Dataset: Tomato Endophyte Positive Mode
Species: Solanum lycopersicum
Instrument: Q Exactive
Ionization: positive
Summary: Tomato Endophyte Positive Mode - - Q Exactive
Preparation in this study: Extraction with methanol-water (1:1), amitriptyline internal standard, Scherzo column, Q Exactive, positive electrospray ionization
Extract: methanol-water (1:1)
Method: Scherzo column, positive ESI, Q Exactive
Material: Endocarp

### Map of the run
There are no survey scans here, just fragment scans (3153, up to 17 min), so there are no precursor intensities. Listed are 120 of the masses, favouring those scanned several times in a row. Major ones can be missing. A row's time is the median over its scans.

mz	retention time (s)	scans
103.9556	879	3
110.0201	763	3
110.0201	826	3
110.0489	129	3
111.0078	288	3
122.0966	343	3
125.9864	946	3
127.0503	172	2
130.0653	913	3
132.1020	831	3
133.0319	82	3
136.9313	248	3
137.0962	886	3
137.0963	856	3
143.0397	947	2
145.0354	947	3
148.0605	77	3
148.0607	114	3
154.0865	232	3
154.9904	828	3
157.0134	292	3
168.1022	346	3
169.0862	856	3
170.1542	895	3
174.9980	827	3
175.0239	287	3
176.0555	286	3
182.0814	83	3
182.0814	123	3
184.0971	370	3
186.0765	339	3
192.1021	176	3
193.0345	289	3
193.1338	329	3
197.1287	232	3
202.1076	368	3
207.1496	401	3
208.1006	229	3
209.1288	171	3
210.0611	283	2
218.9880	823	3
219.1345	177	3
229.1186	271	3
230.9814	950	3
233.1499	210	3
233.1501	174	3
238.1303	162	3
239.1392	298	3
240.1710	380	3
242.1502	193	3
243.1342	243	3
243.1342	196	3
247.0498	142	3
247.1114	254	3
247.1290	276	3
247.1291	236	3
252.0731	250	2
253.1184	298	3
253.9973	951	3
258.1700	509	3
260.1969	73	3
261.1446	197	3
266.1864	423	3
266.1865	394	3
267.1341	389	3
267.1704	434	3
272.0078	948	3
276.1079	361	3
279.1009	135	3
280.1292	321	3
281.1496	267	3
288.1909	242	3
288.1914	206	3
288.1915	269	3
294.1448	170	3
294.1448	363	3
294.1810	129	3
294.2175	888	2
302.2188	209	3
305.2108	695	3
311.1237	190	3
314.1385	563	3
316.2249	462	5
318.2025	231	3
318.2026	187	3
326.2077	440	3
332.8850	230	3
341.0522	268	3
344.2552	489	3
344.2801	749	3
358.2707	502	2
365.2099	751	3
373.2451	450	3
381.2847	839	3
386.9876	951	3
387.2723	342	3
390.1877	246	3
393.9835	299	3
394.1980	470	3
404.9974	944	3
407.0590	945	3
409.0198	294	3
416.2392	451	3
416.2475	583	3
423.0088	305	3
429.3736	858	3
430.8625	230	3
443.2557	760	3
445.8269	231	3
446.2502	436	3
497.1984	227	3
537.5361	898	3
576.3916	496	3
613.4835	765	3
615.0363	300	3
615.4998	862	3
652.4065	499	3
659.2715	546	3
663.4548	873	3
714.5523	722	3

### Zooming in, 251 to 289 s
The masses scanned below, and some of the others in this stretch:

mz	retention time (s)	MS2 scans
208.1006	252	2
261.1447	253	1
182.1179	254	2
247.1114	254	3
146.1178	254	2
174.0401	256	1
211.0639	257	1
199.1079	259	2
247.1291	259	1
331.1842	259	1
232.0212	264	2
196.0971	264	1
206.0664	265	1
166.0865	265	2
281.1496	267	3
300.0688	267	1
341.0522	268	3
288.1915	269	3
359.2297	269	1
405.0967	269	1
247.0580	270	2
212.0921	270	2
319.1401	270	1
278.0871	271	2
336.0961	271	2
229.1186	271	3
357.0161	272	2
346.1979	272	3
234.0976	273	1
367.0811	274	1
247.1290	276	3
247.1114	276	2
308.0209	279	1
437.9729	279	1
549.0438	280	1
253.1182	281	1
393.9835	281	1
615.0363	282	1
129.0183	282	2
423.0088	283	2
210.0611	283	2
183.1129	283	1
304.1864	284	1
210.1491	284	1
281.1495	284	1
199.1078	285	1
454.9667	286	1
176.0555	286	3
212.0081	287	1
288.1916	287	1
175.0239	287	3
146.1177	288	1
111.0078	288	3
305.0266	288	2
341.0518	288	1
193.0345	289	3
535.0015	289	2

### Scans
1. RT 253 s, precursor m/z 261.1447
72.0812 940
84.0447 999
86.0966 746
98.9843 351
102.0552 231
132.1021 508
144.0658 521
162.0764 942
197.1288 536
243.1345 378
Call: Likely formula C11H20N2O5 ([M+H]+, ion C11H21N2O5+). Likely class: Carboxylic acids and derivatives.
Assigned peaks:
72.0812 C4H10N+
84.0447 C4H6NO+
86.0966 C5H12N+
102.0552 C4H8NO2+
132.1021 C6H14NO2+
144.0658 C6H10NO3+
162.0764 C6H12NO4+ (loss of C5H9NO)
197.1288 C10H17N2O2+ (loss of CH2O2 + H2O)
243.1345 C11H19N2O4+ (loss of H2O)

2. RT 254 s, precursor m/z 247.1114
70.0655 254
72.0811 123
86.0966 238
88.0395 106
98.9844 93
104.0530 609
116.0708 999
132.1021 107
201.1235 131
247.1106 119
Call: [M+H]+ of C10H18N2O3S; a weak lead is Methionylproline, CSCCC(N)C(=O)N1CCCC1C(=O)O or something close to it.
Assigned peaks:
70.0655 C4H8N+
72.0811 C4H10N+
86.0966 C5H12N+
88.0395 C3H6NO2+
104.0530 C4H10NS+
116.0708 C5H10NO2+
132.1021 C6H14NO2+
201.1235 C9H17N2O3+ (loss of CH2S)
247.1106 C10H19N2O3S+ precursor
Chance of each structure for C10H18N2O3S [M+H]+:
Methionylproline, CSCCC(N)C(=O)N1CCCC1C(=O)O 42%
something else 58%

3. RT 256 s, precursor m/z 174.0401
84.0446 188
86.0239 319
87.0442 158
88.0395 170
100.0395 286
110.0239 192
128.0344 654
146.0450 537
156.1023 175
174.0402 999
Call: Composition C6H8NO5+; not identified further.
Assigned peaks:
84.0446 C4H6NO+ (loss of C2H2O4)
86.0239 C3H4NO2+ (loss of C3H4O3)
87.0442 C4H7O2+ (loss of C2HNO3)
88.0395 C3H6NO2+ (loss of C3H2O3)
100.0395 C4H6NO2+ (loss of C2H2O3)
110.0239 C5H4NO2+ (loss of CH2O2 + H2O)
128.0344 C5H6NO3+ (loss of CH2O2)
146.0450 C5H8NO4+ (loss of CO)
174.0402 C6H8NO5+ precursor
Chance of each structure for C6H9NO6 [M+H-H2O]+:
2-amino-3-(2-carboxyacetyl)oxypropanoic acid, NC(COC(=O)CC(=O)O)C(=O)O 26%
O=C(O)CC(=O)NC(CO)C(=O)O (in silico) 7%
something else 67%

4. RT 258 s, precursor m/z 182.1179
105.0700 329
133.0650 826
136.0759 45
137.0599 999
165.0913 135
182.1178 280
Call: Composition C10H16NO2+; not identified further.
Assigned peaks:
105.0700 C8H9+ (loss of C2H7NO2)
133.0650 C9H9O+
136.0759 C8H10NO+ (loss of C2H6O)
137.0599 C8H9O2+ (loss of C2H7N)
165.0913 C10H13O2+ (loss of NH3)
182.1178 C10H16NO2+ precursor

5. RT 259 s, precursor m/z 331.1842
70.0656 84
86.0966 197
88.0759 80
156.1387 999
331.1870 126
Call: Low-mass fragments fit 156.1387 C9H18NO+, 88.0759 C4H10NO+, 86.0966 C5H12N+, 70.0656 C4H8N+. Possible markers: 86.0966 (leucine or isoleucine immonium). Candidate ion formulas, none certain: C19H27N2OS+ 0.22. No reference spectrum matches.

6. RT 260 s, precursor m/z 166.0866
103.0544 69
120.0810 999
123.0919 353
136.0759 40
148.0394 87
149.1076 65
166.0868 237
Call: [M+H]+ of C9H11NO2, probably Phenylalanine, NC(Cc1ccccc1)C(=O)O. Likely class: Carboxylic acids and derivatives.
Assigned peaks:
103.0544 C8H7+ (loss of CH5NO2)
120.0810 C8H10N+ phenylalanine immonium
136.0759 C8H10NO+ (loss of CH2O)
166.0868 C9H12NO2+ precursor
Chance of each structure for C9H11NO2 [M+H]+:
Phenylalanine, NC(Cc1ccccc1)C(=O)O 85%
something else 15%

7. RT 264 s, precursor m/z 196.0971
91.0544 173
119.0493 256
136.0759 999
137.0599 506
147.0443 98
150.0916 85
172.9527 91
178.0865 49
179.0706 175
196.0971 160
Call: Level 2: Tyrosine methyl ester | C10H13NO3 | [M+H]+ | COC(=O)C(N)Cc1ccc(O)cc1. Belongs to Carboxylic acids and derivatives.
Assigned peaks:
91.0544 C7H7+ benzyl/tropylium
119.0493 C8H7O+ (loss of C2H7NO2)
136.0759 C8H10NO+ tyrosine immonium
137.0599 C8H9O2+ (loss of C2H5NO)
147.0443 C9H7O2+
179.0706 C10H11O3+ (loss of NH3)
196.0971 C10H14NO3+ precursor

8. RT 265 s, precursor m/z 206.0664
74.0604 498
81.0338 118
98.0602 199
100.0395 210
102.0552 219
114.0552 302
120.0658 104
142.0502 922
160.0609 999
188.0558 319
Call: Likely formula C7H11NO6 ([M+H]+, ion C7H12NO6+). Likely class: Carboxylic acids and derivatives.
Assigned peaks:
74.0604 C3H8NO+
81.0338 C5H5O+
98.0602 C5H8NO+
100.0395 C4H6NO2+
102.0552 C4H8NO2+
114.0552 C5H8NO2+ (loss of C2H4O4)
120.0658 C4H10NO3+ (loss of C3H2O3)
142.0502 C6H8NO3+ (loss of CH2O2 + H2O)
160.0609 C6H10NO4+ (loss of CH2O2)
188.0558 C7H10NO5+ (loss of H2O)
Chance of each structure for C7H11NO6 [M+H]+:
CC(O)C(NC(=O)CC(=O)O)C(=O)O (in silico) 19%
2-amino-4-(2-carboxyacetyl)oxybutanoic acid, NC(CCOC(=O)CC(=O)O)C(=O)O 6%
something else 75%

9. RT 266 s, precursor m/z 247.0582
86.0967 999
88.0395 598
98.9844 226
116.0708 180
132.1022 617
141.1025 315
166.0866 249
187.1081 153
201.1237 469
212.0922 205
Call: Low-mass fragments fit 116.0708 C5H10NO2+, 88.0395 C3H6NO2+, 86.0967 C5H12N+. Possible markers: 86.0967 (leucine or isoleucine immonium). Formula: undetermined. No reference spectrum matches.

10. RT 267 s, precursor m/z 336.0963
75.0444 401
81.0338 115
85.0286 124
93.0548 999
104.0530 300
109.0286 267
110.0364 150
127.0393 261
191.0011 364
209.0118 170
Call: Composition C9H22NO10S+; not identified further.
Assigned peaks:
75.0444 C3H7O2+
81.0338 C5H5O+
85.0286 C4H5O2+
93.0548 C3H9O3+
109.0286 C6H5O2+
110.0364 C6H6O2+•
127.0393 C6H7O3+
191.0011 C6H7O5S+
209.0118 C6H9O6S+

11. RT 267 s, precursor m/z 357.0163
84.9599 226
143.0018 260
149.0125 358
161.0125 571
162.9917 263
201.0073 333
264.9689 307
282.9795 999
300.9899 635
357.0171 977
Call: Formula: undetermined. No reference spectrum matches.

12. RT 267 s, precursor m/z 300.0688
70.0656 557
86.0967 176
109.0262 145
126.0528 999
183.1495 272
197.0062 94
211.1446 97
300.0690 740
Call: Ion formula probably C10H15NNaO8+.
Assigned peaks:
70.0656 C4H8N+
86.0967 C5H12N+
109.0262 C4H6NaO2+
126.0528 C4H9NNaO2+
197.0062 C6H6NaO6+
300.0690 C10H15NNaO8+ precursor

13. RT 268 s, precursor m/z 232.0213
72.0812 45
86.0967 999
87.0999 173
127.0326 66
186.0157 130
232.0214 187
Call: Composition C7H10N3O2S2+; not identified further. A better scan would help confirm this. Some main peaks are unassigned, so the spectrum may be mixed.

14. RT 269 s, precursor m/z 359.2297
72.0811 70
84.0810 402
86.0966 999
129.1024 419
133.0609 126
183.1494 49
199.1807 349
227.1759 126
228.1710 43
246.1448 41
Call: [M+H]+ of C16H30N4O5; a weak lead is Ile-Leu-Asn, CCC(C)C(N)C(=O)NC(CC(C)C)C(=O)NC(CC(N)=O)C(=O)O or something close to it. Likely class: Polypeptides.
Assigned peaks:
72.0811 C4H10N+
84.0810 C5H10N+
86.0966 C5H12N+
129.1024 C6H13N2O+
133.0609 C4H9N2O3+
183.1494 C10H19N2O+
199.1807 C11H23N2O+
227.1759 C12H23N2O2+
228.1710 C11H22N3O2+
246.1448 C10H20N3O4+
Chance of each structure for C16H30N4O5 [M+H]+:
Ile-Leu-Asn, CCC(C)C(N)C(=O)NC(CC(C)C)C(=O)NC(CC(N)=O)C(=O)O 5%
Leu-Ile-Asn, CCC(C)C(NC(=O)C(N)CC(C)C)C(=O)NC(CC(N)=O)C(=O)O 4%
Leu-Leu-Asn, CC(C)CC(N)C(=O)NC(CC(C)C)C(=O)NC(CC(N)=O)C(=O)O 4%
Ile-Ile-Asn, CCC(C)C(N)C(=O)NC(C(=O)NC(CC(N)=O)C(=O)O)C(C)CC 3%
something else 84%

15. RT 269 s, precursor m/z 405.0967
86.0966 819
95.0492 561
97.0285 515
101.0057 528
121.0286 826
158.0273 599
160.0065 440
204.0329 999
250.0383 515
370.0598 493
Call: Ion formula probably C15H21N2O9S+.
Assigned peaks:
86.0966 C5H12N+
95.0492 C6H7O+
97.0285 C5H5O2+
101.0057 C4H5OS+
121.0286 C7H5O2+
158.0273 C6H8NO2S+
160.0065 C5H6NO3S+
204.0329 C7H10NO4S+
250.0383 C8H12NO6S+
370.0598 C15H16NO8S+ (loss of H2O + NH3)

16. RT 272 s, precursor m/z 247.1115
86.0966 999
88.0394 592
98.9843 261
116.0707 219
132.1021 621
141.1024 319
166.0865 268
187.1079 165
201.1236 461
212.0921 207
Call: [M+H]+ of C10H18N2O3S; a weak lead is Methionylproline, CSCCC(N)C(=O)N1CCCC1C(=O)O or something close to it. Likely class: Carboxylic acids and derivatives. A better scan would help confirm this.
Assigned peaks:
86.0966 C5H12N+
88.0394 C3H6NO2+
116.0707 C5H10NO2+
132.1021 C6H14NO2+
141.1024 C7H13N2O+
166.0865 C9H12NO2+
187.1079 C8H15N2O3+ (loss of C2H4S)
201.1236 C9H17N2O3+ (loss of CH2S)

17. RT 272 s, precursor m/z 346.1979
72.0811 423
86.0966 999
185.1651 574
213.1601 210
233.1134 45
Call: Likely formula C15H27N3O6 ([M+H]+, ion C15H28N3O6+). Likely class: Polypeptides.
Assigned peaks:
72.0811 C4H10N+
86.0966 C5H12N+
185.1651 C10H21N2O+
213.1601 C11H21N2O2+
233.1134 C9H17N2O5+

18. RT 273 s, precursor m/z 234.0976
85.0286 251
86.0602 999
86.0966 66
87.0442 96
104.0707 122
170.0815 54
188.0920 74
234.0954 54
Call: Likely formula C9H15NO6 ([M+H]+, ion C9H16NO6+). Likely class: Carboxylic acids and derivatives.
Assigned peaks:
85.0286 C4H5O2+
86.0602 C4H8NO+
86.0966 C5H12N+
87.0442 C4H7O2+
104.0707 C4H10NO2+
170.0815 C8H12NO3+ (loss of CH2O2 + H2O)
188.0920 C8H14NO4+ (loss of CH2O2)
234.0954 C9H16NO6+ precursor
Chance of each structure for C9H15NO6 [M+H]+:
O=C(O)CCCNC(=O)CCC(O)C(=O)O (in silico) 14%
O=C(O)CCCNC(=O)C(O)CCC(=O)O (in silico) 3%
something else 83%

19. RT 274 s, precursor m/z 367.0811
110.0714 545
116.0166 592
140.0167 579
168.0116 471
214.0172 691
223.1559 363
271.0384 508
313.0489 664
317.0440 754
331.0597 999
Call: Precursor loses 2 H2O to 331.0597, 3 H2O to 313.0489. Candidate ion formulas, none certain: C12H19N2O9S+ 0.73. Top candidate: [M+H]+ of C12H18N2O9S. Under C12H19N2O9S+: fragment formulas: 331.0597 C12H15N2O7S+, 317.0440 C11H13N2O7S+, 313.0489 C12H13N2O6S+, 271.0384 C10H11N2O5S+, 214.0172 C8H8NO4S+, 168.0116 C7H6NO2S+, 140.0167 C6H6NOS+, 116.0166 C4H6NOS+. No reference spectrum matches.

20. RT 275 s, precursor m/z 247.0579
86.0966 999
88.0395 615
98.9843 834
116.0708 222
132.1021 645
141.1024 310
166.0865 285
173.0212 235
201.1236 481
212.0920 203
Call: Low-mass fragments fit 116.0708 C5H10NO2+, 88.0395 C3H6NO2+, 86.0966 C5H12N+. Possible markers: 86.0966 (leucine or isoleucine immonium). Formula: undetermined. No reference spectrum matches.

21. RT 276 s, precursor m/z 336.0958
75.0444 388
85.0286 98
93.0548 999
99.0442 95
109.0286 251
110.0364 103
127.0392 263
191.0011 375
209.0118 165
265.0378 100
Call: [M+NH4]+ of C9H18O10S; a weak lead is O=S(=O)(O)CC1OC(OCC(O)CO)C(O)C(O)C1O or something close to it. Likely class: Glycerolipids.
Assigned peaks:
75.0444 C3H7O2+
85.0286 C4H5O2+
93.0548 C3H9O3+
99.0442 C5H7O2+
109.0286 C6H5O2+
110.0364 C6H6O2+•
127.0392 C6H7O3+
191.0011 C6H7O5S+
209.0118 C6H9O6S+
265.0378 C9H13O7S+

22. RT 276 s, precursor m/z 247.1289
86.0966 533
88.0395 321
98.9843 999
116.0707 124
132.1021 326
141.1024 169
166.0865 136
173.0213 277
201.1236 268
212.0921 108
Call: [M+H]+ of C10H18N2O5; a weak lead is aspartylleucine, CC(C)CC(NC(=O)C(N)CC(=O)O)C(=O)O or something close to it. Likely class: Carboxylic acids and derivatives.
Assigned peaks:
86.0966 C5H12N+
88.0395 C3H6NO2+
116.0707 C5H10NO2+
132.1021 C6H14NO2+
141.1024 C7H13N2O+
166.0865 C9H12NO2+
201.1236 C9H17N2O3+ (loss of CH2O2)
212.0921 C10H14NO4+ (loss of H2O + NH3)

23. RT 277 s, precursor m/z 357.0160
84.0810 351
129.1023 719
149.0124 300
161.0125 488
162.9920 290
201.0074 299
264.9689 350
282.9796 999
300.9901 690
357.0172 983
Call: Low-mass fragments fit 129.1023 C6H13N2O+, 84.0810 C5H10N+. Possible markers: 84.0810 (lysine or pipecolate immonium). Formula: undetermined. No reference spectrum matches.

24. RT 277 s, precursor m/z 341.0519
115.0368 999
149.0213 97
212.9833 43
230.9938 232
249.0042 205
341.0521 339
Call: Appears at about the same time as scan 21, and together they fit one molecule, C9H18O10S, as [M+NH4]+ there and [M+Na]+ here. Likely O=S(=O)(O)CC1OC(OCC(O)CO)C(O)C(O)C1O or a close isomer (C9H18O10S, [M+Na]+). Likely class: Glycerolipids.
Assigned peaks:
115.0368 C3H8NaO3+
249.0042 C6H10NaO7S+ (loss of C3H8O3)
341.0521 C9H18NaO10S+ precursor

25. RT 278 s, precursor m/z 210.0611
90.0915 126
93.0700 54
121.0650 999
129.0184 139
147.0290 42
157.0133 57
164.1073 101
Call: Composition C6H12NO7+; not identified further. Some main peaks are unassigned, so the spectrum may be mixed.

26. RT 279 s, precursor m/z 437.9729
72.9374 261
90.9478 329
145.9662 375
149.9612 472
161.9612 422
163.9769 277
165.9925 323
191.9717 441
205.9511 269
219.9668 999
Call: Likely inorganic or metal-containing ion.

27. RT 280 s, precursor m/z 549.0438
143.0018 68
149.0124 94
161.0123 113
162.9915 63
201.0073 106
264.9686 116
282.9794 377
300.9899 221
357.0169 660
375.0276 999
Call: Candidate ion formulas, none certain: C16H24ClN2O13P2+ 0.11. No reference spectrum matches.

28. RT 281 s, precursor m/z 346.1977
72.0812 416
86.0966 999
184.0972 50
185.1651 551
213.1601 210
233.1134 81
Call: Likely formula C15H27N3O6 ([M+H]+, ion C15H28N3O6+).
Assigned peaks:
72.0812 C4H10N+
86.0966 C5H12N+
184.0972 C9H14NO3+
185.1651 C10H21N2O+
213.1601 C11H21N2O2+
233.1134 C9H17N2O5+

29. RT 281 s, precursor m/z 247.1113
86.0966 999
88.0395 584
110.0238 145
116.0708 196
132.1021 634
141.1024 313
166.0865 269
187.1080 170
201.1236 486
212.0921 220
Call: [M+H]+ of C10H18N2O3S; a weak lead is Methionylproline, CSCCC(N)C(=O)N1CCCC1C(=O)O or something close to it. Likely class: Carboxylic acids and derivatives. A better scan would help confirm this.
Assigned peaks:
86.0966 C5H12N+
88.0395 C3H6NO2+
110.0238 C5H4NO2+
116.0708 C5H10NO2+
132.1021 C6H14NO2+
141.1024 C7H13N2O+
166.0865 C9H12NO2+
187.1080 C8H15N2O3+ (loss of C2H4S)
201.1236 C9H17N2O3+ (loss of CH2S)

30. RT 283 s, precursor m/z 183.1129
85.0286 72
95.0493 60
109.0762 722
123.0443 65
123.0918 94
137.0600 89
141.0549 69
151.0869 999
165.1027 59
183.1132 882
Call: Composition C9H15N2O2+; not identified further. May be an in-source fragment.
Assigned peaks:
85.0286 C4H5O2+ (loss of C5H10N2)
95.0493 C6H7O+ (loss of C3H8N2O)
109.0762 C6H9N2+ (loss of C3H6O2)
123.0443 C7H7O2+ (loss of C2H8N2)
123.0918 C7H11N2+ (loss of C2H4O2)
137.0600 C8H9O2+ (loss of CH6N2)
151.0869 C8H11N2O+ (loss of CH4O)
165.1027 C9H13N2O+ (loss of H2O)
183.1132 C9H15N2O2+ precursor

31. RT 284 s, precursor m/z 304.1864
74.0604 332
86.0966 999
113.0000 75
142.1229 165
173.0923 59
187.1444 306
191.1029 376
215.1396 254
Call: Likely formula C13H25N3O5 ([M+H]+, ion C13H26N3O5+). Likely class: Polypeptides.
Assigned peaks:
74.0604 C3H8NO+
86.0966 C5H12N+
142.1229 C8H16NO+
173.0923 C7H13N2O3+
187.1444 C9H19N2O2+
191.1029 C7H15N2O4+
215.1396 C10H19N2O3+ (loss of C3H7NO2)
Chance of each structure for C13H25N3O5 [M+H]+:
Ile-Thr-Ala, CCC(C)C(N)C(=O)NC(C(=O)NC(C)C(=O)O)C(C)O 45%
Leu-Thr-Ala, CC(C)CC(N)C(=O)NC(C(=O)NC(C)C(=O)O)C(C)O 6%
something else 49%

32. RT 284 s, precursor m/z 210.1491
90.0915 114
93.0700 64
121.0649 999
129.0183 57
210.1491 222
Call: Likely formula C12H19NO2 ([M+H]+, ion C12H20NO2+).
Assigned peaks:
90.0915 C4H12NO+
93.0700 C7H9+
121.0649 C8H9O+ (loss of C4H11NO)
210.1491 C12H20NO2+ precursor

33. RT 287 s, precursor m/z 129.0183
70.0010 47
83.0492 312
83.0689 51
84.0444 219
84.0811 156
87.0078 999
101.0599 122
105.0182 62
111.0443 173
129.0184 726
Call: Precursor loses C2H2O to 87.0078. Low-mass fragments fit 87.0078 C3H3O3+. Formula: undetermined. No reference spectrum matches.

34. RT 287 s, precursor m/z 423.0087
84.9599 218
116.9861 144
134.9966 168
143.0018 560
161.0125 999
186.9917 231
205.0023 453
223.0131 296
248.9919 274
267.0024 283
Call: Likely metal adduct ion.

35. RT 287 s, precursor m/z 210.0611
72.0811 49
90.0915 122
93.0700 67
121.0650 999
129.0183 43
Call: Composition C6H12NO7+; not identified further. Some main peaks are unassigned, so the spectrum may be mixed.

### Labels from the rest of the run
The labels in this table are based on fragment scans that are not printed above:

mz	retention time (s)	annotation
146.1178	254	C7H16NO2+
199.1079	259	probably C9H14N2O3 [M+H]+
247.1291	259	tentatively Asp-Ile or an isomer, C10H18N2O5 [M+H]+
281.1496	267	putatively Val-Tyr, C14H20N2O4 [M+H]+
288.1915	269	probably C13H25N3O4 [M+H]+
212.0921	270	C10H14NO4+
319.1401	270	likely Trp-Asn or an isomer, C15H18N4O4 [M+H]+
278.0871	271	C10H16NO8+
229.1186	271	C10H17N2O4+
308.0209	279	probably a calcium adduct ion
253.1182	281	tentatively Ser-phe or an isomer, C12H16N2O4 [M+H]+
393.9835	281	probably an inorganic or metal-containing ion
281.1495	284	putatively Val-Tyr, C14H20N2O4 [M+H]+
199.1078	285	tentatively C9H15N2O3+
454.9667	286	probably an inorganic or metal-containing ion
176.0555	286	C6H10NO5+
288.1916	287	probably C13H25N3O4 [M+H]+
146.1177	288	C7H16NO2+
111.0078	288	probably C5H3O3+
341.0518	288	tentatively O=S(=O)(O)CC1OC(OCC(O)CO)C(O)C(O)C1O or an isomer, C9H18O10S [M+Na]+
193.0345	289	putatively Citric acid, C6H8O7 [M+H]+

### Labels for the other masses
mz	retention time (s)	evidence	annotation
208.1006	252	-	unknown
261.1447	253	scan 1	probably C11H20N2O5 [M+H]+
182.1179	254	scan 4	C10H16NO2+
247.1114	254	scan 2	tentatively Methionylproline or an isomer, C10H18N2O3S [M+H]+
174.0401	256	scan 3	C6H8NO5+
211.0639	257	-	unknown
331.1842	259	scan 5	unknown
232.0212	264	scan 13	probably C7H10N3O2S2+ (the spectrum may be mixed)
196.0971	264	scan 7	putatively Tyrosine methyl ester, C10H13NO3 [M+H]+
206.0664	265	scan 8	probably C7H11NO6 [M+H]+
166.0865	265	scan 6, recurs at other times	likely Phenylalanine, C9H11NO2 [M+H]+ (perhaps background, or a peak's tail)
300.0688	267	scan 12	tentatively C10H15NNaO8+
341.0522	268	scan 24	likely O=S(=O)(O)CC1OC(OCC(O)CO)C(O)C(O)C1O or an isomer, C9H18O10S [M+Na]+
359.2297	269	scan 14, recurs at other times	tentatively Ile-Leu-Asn or an isomer, C16H30N4O5 [M+H]+ (perhaps background, or a peak's tail)
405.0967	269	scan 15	tentatively C15H21N2O9S+
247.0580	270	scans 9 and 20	unknown
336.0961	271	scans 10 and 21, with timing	probably [M+NH4]+ of the molecule that gives 341.0522 (likely O=S(=O)(O)CC1OC(OCC(O)CO)C(O)C(O)C1O or an isomer)
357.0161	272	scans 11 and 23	unknown
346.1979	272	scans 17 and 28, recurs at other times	probably C15H27N3O6 [M+H]+ (perhaps background, or a peak's tail)
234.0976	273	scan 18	probably C9H15NO6 [M+H]+
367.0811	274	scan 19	unknown
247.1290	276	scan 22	tentatively aspartylleucine or an isomer, C10H18N2O5 [M+H]+
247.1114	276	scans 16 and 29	tentatively Methionylproline or an isomer, C10H18N2O3S [M+H]+
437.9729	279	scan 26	probably an inorganic or metal-containing ion
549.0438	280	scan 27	unknown
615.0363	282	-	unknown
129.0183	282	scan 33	unknown
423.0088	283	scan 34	probably a metal adduct ion
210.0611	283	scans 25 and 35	probably C6H12NO7+ (the spectrum may be mixed)
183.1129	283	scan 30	C9H15N2O2+
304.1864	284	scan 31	probably C13H25N3O5 [M+H]+
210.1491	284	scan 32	probably C12H19NO2 [M+H]+
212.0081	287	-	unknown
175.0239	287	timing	probably [M+H-H2O]+ of the molecule that gives 193.0345 (putatively Citric acid)
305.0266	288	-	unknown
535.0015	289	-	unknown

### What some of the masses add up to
- At 268 s, 2 masses probably come from one molecule, likely O=S(=O)(O)CC1OC(OCC(O)CO)C(O)C(O)C1O or an isomer (C9H18O10S): 341.0522 [M+Na]+ and 336.0961 [M+NH4]+.
- At 289 s, 2 masses probably come from one molecule, putatively Citric acid (C6H8O7): 193.0345 [M+H]+ and 175.0239 [M+H-H2O]+.